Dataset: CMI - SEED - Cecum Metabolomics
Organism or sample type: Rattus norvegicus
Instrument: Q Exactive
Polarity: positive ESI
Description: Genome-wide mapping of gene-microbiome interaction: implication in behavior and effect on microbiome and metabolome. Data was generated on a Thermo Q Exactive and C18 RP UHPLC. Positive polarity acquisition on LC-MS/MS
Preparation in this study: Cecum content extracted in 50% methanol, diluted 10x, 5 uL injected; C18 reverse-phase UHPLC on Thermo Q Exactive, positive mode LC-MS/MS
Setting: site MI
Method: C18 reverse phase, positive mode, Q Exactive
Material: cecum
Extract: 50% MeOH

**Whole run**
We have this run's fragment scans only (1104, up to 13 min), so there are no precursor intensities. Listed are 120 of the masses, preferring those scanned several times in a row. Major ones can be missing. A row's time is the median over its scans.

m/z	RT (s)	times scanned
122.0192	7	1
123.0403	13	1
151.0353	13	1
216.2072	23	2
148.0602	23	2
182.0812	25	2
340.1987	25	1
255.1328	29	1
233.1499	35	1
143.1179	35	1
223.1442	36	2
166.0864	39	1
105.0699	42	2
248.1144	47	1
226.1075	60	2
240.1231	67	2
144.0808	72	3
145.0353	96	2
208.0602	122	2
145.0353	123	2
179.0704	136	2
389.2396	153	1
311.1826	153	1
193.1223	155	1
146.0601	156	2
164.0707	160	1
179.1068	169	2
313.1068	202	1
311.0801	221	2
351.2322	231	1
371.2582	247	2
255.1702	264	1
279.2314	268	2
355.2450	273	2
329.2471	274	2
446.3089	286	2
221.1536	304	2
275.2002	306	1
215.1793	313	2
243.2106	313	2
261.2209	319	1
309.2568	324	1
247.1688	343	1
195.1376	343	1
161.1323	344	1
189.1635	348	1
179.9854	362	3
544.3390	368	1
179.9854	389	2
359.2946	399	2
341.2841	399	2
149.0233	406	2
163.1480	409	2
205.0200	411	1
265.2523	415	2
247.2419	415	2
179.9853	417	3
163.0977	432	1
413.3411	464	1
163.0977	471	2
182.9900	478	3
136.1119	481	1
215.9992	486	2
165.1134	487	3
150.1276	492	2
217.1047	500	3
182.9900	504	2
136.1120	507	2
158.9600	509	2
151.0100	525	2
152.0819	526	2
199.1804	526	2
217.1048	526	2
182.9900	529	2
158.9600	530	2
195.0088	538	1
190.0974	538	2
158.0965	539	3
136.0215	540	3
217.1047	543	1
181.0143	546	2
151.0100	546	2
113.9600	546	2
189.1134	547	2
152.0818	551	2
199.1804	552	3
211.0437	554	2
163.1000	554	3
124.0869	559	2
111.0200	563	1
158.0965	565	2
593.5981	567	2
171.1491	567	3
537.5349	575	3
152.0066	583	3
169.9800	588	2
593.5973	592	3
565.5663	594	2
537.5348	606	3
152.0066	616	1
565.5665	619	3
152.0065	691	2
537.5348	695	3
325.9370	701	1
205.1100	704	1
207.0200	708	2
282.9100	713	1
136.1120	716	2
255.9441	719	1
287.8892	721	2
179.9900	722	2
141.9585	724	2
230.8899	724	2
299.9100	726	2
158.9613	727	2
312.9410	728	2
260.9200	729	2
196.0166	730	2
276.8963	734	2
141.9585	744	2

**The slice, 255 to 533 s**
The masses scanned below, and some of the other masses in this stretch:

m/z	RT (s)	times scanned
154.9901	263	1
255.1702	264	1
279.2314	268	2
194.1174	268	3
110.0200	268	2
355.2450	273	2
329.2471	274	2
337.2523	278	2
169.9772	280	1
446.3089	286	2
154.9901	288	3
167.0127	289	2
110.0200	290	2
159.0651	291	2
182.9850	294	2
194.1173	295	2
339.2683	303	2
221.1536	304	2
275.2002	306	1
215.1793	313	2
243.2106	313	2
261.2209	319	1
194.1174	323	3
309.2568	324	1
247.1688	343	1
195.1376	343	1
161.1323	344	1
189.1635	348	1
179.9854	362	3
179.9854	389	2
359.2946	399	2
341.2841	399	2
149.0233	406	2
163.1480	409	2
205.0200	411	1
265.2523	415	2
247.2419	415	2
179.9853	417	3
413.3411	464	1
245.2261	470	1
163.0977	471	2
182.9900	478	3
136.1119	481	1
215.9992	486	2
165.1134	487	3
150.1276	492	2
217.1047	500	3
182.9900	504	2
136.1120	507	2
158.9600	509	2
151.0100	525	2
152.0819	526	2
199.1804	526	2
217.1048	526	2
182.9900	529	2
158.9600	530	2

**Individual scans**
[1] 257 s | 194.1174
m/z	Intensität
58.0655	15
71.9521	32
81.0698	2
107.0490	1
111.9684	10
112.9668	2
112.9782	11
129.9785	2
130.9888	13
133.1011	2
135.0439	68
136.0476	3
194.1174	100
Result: Ion C11H16NO2+, likely [M]+ of C11H16NO2; structure open.
Peak assignments: 58.0655 C3H8N+; 135.0439 C8H7O2+; 194.1174 C11H16NO2+ (precursor)
Possible structures for C11H16NO2 [M]+ (probability): (4-carboxyphenyl)methyl-trimethylazanium, C[N+](C)(C)Cc1ccc(C(=O)O)cc1 (48%); (3-carboxyphenyl)methyl-trimethylazanium, C[N+](C)(C)Cc1cccc(C(=O)O)c1 (3%); other (49%)

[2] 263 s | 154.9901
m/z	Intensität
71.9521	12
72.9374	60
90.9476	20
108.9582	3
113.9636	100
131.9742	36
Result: Likely inorganic or metal-containing ion.

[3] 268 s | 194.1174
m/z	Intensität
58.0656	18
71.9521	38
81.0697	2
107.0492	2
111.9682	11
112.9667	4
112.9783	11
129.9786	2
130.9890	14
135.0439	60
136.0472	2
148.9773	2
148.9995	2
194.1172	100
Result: Ion C11H16NO2+, likely [M]+ of C11H16NO2; structure open.
Peak assignments: 58.0656 C3H8N+; 135.0439 C8H7O2+; 194.1172 C11H16NO2+ (precursor)
Possible structures for C11H16NO2 [M]+ (probability): (4-carboxyphenyl)methyl-trimethylazanium, C[N+](C)(C)Cc1ccc(C(=O)O)cc1 (48%); (3-carboxyphenyl)methyl-trimethylazanium, C[N+](C)(C)Cc1cccc(C(=O)O)c1 (3%); other (49%)

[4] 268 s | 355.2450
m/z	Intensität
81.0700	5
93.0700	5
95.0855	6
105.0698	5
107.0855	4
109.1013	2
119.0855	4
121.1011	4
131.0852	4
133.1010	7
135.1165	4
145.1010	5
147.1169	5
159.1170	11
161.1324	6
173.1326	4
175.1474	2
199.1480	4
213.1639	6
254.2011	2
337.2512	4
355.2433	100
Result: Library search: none. Formula candidates: C18H36NaO5+, score 0.09. By mass alone: 173.1326 C13H17+, 161.1324 C12H17+, 159.1170 C12H15+, 147.1169 C11H15+, 145.1010 C11H13+, 135.1165 C10H15+, 133.1010 C10H13+, 131.0852 C10H11+, 121.1011 C9H13+, 119.0855 C9H11+, 109.1013 C8H13+, 107.0855 C8H11+, 105.0698 C8H9+, 95.0855 C7H11+, 93.0700 C7H9+, 81.0700 C6H9+.

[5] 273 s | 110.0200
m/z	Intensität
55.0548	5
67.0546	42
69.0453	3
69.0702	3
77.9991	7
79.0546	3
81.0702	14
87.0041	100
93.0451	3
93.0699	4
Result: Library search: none. No formula scored well.

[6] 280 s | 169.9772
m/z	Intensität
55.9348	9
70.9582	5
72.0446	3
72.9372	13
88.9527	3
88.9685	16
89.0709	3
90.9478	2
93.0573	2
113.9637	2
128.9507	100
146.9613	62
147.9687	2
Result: Likely inorganic or metal-containing ion.

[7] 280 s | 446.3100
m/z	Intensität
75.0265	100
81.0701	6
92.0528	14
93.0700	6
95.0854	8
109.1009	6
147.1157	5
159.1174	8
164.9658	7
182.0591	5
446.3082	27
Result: Tentative composition C27H44NO2S+.
Peak assignments: 75.0265 C3H7S+; 81.0701 C6H9+; 92.0528 C3H10NS+; 93.0700 C7H9+; 95.0854 C7H11+; 109.1009 C8H13+; 159.1174 C12H15+; 182.0591 C12H8NO+; 446.3082 C27H44NO2S+ (precursor)
Possible structures for C27H45NO3S [M+H-H2O]+ (probability): CSCCNC(=O)CCC(C)C1CCC2C3C(=O)CC4CC(O)CCC4(C)C3CCC12C (in silico) (14%); other (86%)

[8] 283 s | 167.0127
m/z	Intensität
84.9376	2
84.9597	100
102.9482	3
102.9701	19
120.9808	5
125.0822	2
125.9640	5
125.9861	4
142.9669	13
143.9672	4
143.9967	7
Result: Likely inorganic or metal-containing ion.

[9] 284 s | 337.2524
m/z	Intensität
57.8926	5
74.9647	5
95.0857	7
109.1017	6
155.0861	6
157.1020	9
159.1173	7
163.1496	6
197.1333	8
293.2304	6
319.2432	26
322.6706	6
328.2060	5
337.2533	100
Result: Tentative composition C24H33O+.
Peak assignments: 95.0857 C7H11+; 109.1017 C8H13+; 155.0861 C12H11+; 157.1020 C12H13+; 159.1173 C12H15+; 197.1333 C15H17+; 319.2432 C24H31+; 337.2533 C24H33O+ (precursor)
Possible structures for C24H32O [M+H]+ (probability): C=CC=C(C)C=CC=C(C)C=CC1=C(C)CCC(=CC(C)=O)C1(C)C (7%); 2-benzyl-1-phenylundec-4-en-3-ol, CCCCCCC=CC(O)C(Cc1ccccc1)Cc1ccccc1 (4%); other (89%)

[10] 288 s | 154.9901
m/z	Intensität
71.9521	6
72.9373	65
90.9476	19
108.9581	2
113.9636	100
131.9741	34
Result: Likely inorganic or metal-containing ion.

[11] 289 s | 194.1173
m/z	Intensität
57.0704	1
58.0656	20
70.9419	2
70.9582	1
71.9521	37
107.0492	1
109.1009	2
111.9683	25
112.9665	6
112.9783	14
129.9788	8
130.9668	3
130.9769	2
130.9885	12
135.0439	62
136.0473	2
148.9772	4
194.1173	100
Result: Ion C11H16NO2+, likely [M]+ of C11H16NO2; structure open.

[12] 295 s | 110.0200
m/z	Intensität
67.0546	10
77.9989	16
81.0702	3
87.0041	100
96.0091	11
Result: Likely inorganic or metal-containing ion. A better scan would help confirm this.

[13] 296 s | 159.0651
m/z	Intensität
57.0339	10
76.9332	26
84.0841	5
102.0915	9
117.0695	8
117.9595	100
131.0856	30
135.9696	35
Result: Likely inorganic or metal-containing ion. A better scan would help confirm this.

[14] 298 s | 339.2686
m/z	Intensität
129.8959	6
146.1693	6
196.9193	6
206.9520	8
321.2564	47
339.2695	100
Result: Ion formula C24H35O+; adduct and structure open. A better scan would help confirm this.
Peak assignments: 321.2564 C24H33+; 339.2695 C24H35O+ (precursor)
Possible structures for C24H34O [M+H]+ (probability): CC1(C)C=CC(C)(C)C=C2C(=C1)CCC1C2CCC2(C)C(=O)CCC12 (8%); C=C1CCC2(CCC3C4C=CC5=CC(C)CCC5(C)C4CCC32C)O1 (4%); CC12CCCC1C1CCC3CCCC(O)(c4ccccc4)C3C1CC2 (3%); other (85%)

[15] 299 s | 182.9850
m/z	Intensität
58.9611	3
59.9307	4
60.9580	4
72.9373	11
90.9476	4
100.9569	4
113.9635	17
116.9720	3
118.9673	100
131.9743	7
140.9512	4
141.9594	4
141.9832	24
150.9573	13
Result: Likely inorganic or metal-containing ion.

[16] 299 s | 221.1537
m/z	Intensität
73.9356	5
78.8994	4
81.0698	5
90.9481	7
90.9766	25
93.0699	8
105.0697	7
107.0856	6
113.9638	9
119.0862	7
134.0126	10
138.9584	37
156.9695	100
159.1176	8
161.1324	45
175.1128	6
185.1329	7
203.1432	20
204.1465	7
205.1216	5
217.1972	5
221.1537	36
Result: Tentative composition C14H21O2+. Much of the strong signal is not assigned to this ion.

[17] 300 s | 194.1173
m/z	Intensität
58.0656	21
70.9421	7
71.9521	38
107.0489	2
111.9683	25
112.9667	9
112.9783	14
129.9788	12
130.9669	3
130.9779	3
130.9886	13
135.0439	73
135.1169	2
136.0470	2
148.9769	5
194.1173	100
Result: Ion C11H16NO2+, likely [M]+ of C11H16NO2; structure open.

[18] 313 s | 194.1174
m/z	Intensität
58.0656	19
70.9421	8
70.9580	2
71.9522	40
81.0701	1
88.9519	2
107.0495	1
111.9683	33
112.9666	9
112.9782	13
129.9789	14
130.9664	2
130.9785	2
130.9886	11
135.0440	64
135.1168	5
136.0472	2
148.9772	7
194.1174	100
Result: Ion C11H16NO2+, likely [M]+ of C11H16NO2; structure open.

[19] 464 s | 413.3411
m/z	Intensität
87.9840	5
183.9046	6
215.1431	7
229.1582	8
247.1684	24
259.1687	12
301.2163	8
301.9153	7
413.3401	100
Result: Ion formula C28H45O2+; adduct and structure open.
Peak assignments: 215.1431 C15H19O+; 229.1582 C16H21O+; 247.1684 C16H23O2+; 259.1687 C17H23O2+; 301.2163 C20H29O2+; 413.3401 C28H45O2+ (precursor)
Possible structures for C28H44O2 [M+H]+ (probability): (4-hexylcyclohexyl) 4-(4-propylcyclohexyl)benzoate, CCCCCCC1CCC(OC(=O)c2ccc(C3CCC(CCC)CC3)cc2)CC1 (22%); C=C1CCC2C(C)(CCCC)C(CC)CCC2(C)C1C=CC1=C(CCC)COC1=O (7%); other (71%)

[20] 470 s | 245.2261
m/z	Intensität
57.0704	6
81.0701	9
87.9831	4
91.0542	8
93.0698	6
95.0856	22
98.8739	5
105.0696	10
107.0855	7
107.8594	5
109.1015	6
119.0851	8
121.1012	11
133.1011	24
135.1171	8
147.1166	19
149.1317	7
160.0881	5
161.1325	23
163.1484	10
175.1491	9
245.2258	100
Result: Ion formula C18H29+; adduct and structure open.
Peak assignments: 57.0704 C4H9+; 81.0701 C6H9+; 91.0542 C7H7+; 93.0698 C7H9+; 95.0856 C7H11+; 105.0696 C8H9+; 107.0855 C8H11+; 109.1015 C8H13+; 119.0851 C9H11+; 121.1012 C9H13+; 133.1011 C10H13+; 135.1171 C10H15+; 147.1166 C11H15+; 149.1317 C11H17+; 161.1325 C12H17+; 163.1484 C12H19+; 175.1491 C13H19+; 245.2258 C18H29+ (precursor)

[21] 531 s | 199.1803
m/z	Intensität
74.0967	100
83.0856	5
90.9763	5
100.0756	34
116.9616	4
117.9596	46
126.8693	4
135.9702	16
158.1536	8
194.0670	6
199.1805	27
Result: Ion C11H23N2O+, likely [M+H]+ of C11H22N2O; structure open. Likely class: Organic carbonic acids and derivatives.
Peak assignments: 74.0967 C4H12N+; 83.0856 C6H11+; 100.0756 C5H10NO+; 158.1536 C9H20NO+; 199.1805 C11H23N2O+ (precursor)
Possible structures for C11H22N2O [M+H]+ (probability): 3-cyclohexyl-1,1-diethylurea, CCN(CC)C(=O)NC1CCCCC1 (35%); other (65%)

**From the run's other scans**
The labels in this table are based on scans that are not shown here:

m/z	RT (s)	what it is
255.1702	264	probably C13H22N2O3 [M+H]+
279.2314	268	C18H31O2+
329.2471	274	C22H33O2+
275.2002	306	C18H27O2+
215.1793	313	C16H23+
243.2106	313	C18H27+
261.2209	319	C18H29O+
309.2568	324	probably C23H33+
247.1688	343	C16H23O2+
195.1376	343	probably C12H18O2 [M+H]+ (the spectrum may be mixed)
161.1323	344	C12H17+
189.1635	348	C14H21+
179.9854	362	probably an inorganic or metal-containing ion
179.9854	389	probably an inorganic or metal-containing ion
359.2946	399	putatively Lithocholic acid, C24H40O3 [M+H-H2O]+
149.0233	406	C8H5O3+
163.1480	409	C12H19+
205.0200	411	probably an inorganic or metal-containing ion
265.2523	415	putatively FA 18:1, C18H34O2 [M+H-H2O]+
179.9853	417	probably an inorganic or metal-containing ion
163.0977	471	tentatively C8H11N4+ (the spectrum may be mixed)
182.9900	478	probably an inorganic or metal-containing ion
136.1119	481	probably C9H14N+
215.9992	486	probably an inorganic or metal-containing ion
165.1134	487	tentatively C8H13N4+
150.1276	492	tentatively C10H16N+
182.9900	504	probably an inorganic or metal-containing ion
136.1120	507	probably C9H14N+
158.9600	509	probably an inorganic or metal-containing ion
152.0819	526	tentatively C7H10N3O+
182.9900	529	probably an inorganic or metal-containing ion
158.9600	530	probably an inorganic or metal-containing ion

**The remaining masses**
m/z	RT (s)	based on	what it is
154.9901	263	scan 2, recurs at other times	probably an inorganic or metal-containing ion (perhaps background, or a peak's tail)
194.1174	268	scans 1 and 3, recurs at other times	probably C11H16NO2 [M]+ (perhaps background, or a peak's tail)
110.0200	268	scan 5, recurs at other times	unassigned (perhaps background, or a peak's tail)
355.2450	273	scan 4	unassigned
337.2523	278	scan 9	tentatively C24H33O+
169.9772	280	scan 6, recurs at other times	probably an inorganic or metal-containing ion (perhaps background, or a peak's tail)
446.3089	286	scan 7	tentatively C27H44NO2S+
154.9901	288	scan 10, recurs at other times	probably an inorganic or metal-containing ion (perhaps background, or a peak's tail)
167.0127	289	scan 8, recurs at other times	probably an inorganic or metal-containing ion (perhaps background, or a peak's tail)
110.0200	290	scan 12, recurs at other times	probably an inorganic or metal-containing ion (perhaps background, or a peak's tail)
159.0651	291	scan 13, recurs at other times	probably an inorganic or metal-containing ion (perhaps background, or a peak's tail)
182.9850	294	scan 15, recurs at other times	probably an inorganic or metal-containing ion (perhaps background, or a peak's tail)
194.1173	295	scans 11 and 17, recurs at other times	probably C11H16NO2 [M]+ (perhaps background, or a peak's tail)
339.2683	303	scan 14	probably C24H35O+
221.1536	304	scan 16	tentatively C14H21O2+ (the spectrum may be mixed)
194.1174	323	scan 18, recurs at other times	probably C11H16NO2 [M]+ (perhaps background, or a peak's tail)
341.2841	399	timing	probably [M+H-2H2O]+ of the molecule that gives 359.2946 (putatively Lithocholic acid)
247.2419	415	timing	probably [M+H-2H2O]+ of the molecule that gives 265.2523 (putatively FA 18:1)
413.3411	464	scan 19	C28H45O2+
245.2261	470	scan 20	C18H29+
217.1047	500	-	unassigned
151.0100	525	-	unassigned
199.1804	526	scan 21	probably C11H22N2O [M+H]+
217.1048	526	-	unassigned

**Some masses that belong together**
- At 399 s, 2 masses probably come from one molecule, putatively Lithocholic acid (C24H40O3): 359.2946 [M+H-H2O]+ and 341.2841 [M+H-2H2O]+.
- At 415 s, 2 masses probably come from one molecule, putatively FA 18:1 (C18H34O2): 265.2523 [M+H-H2O]+ and 247.2419 [M+H-2H2O]+.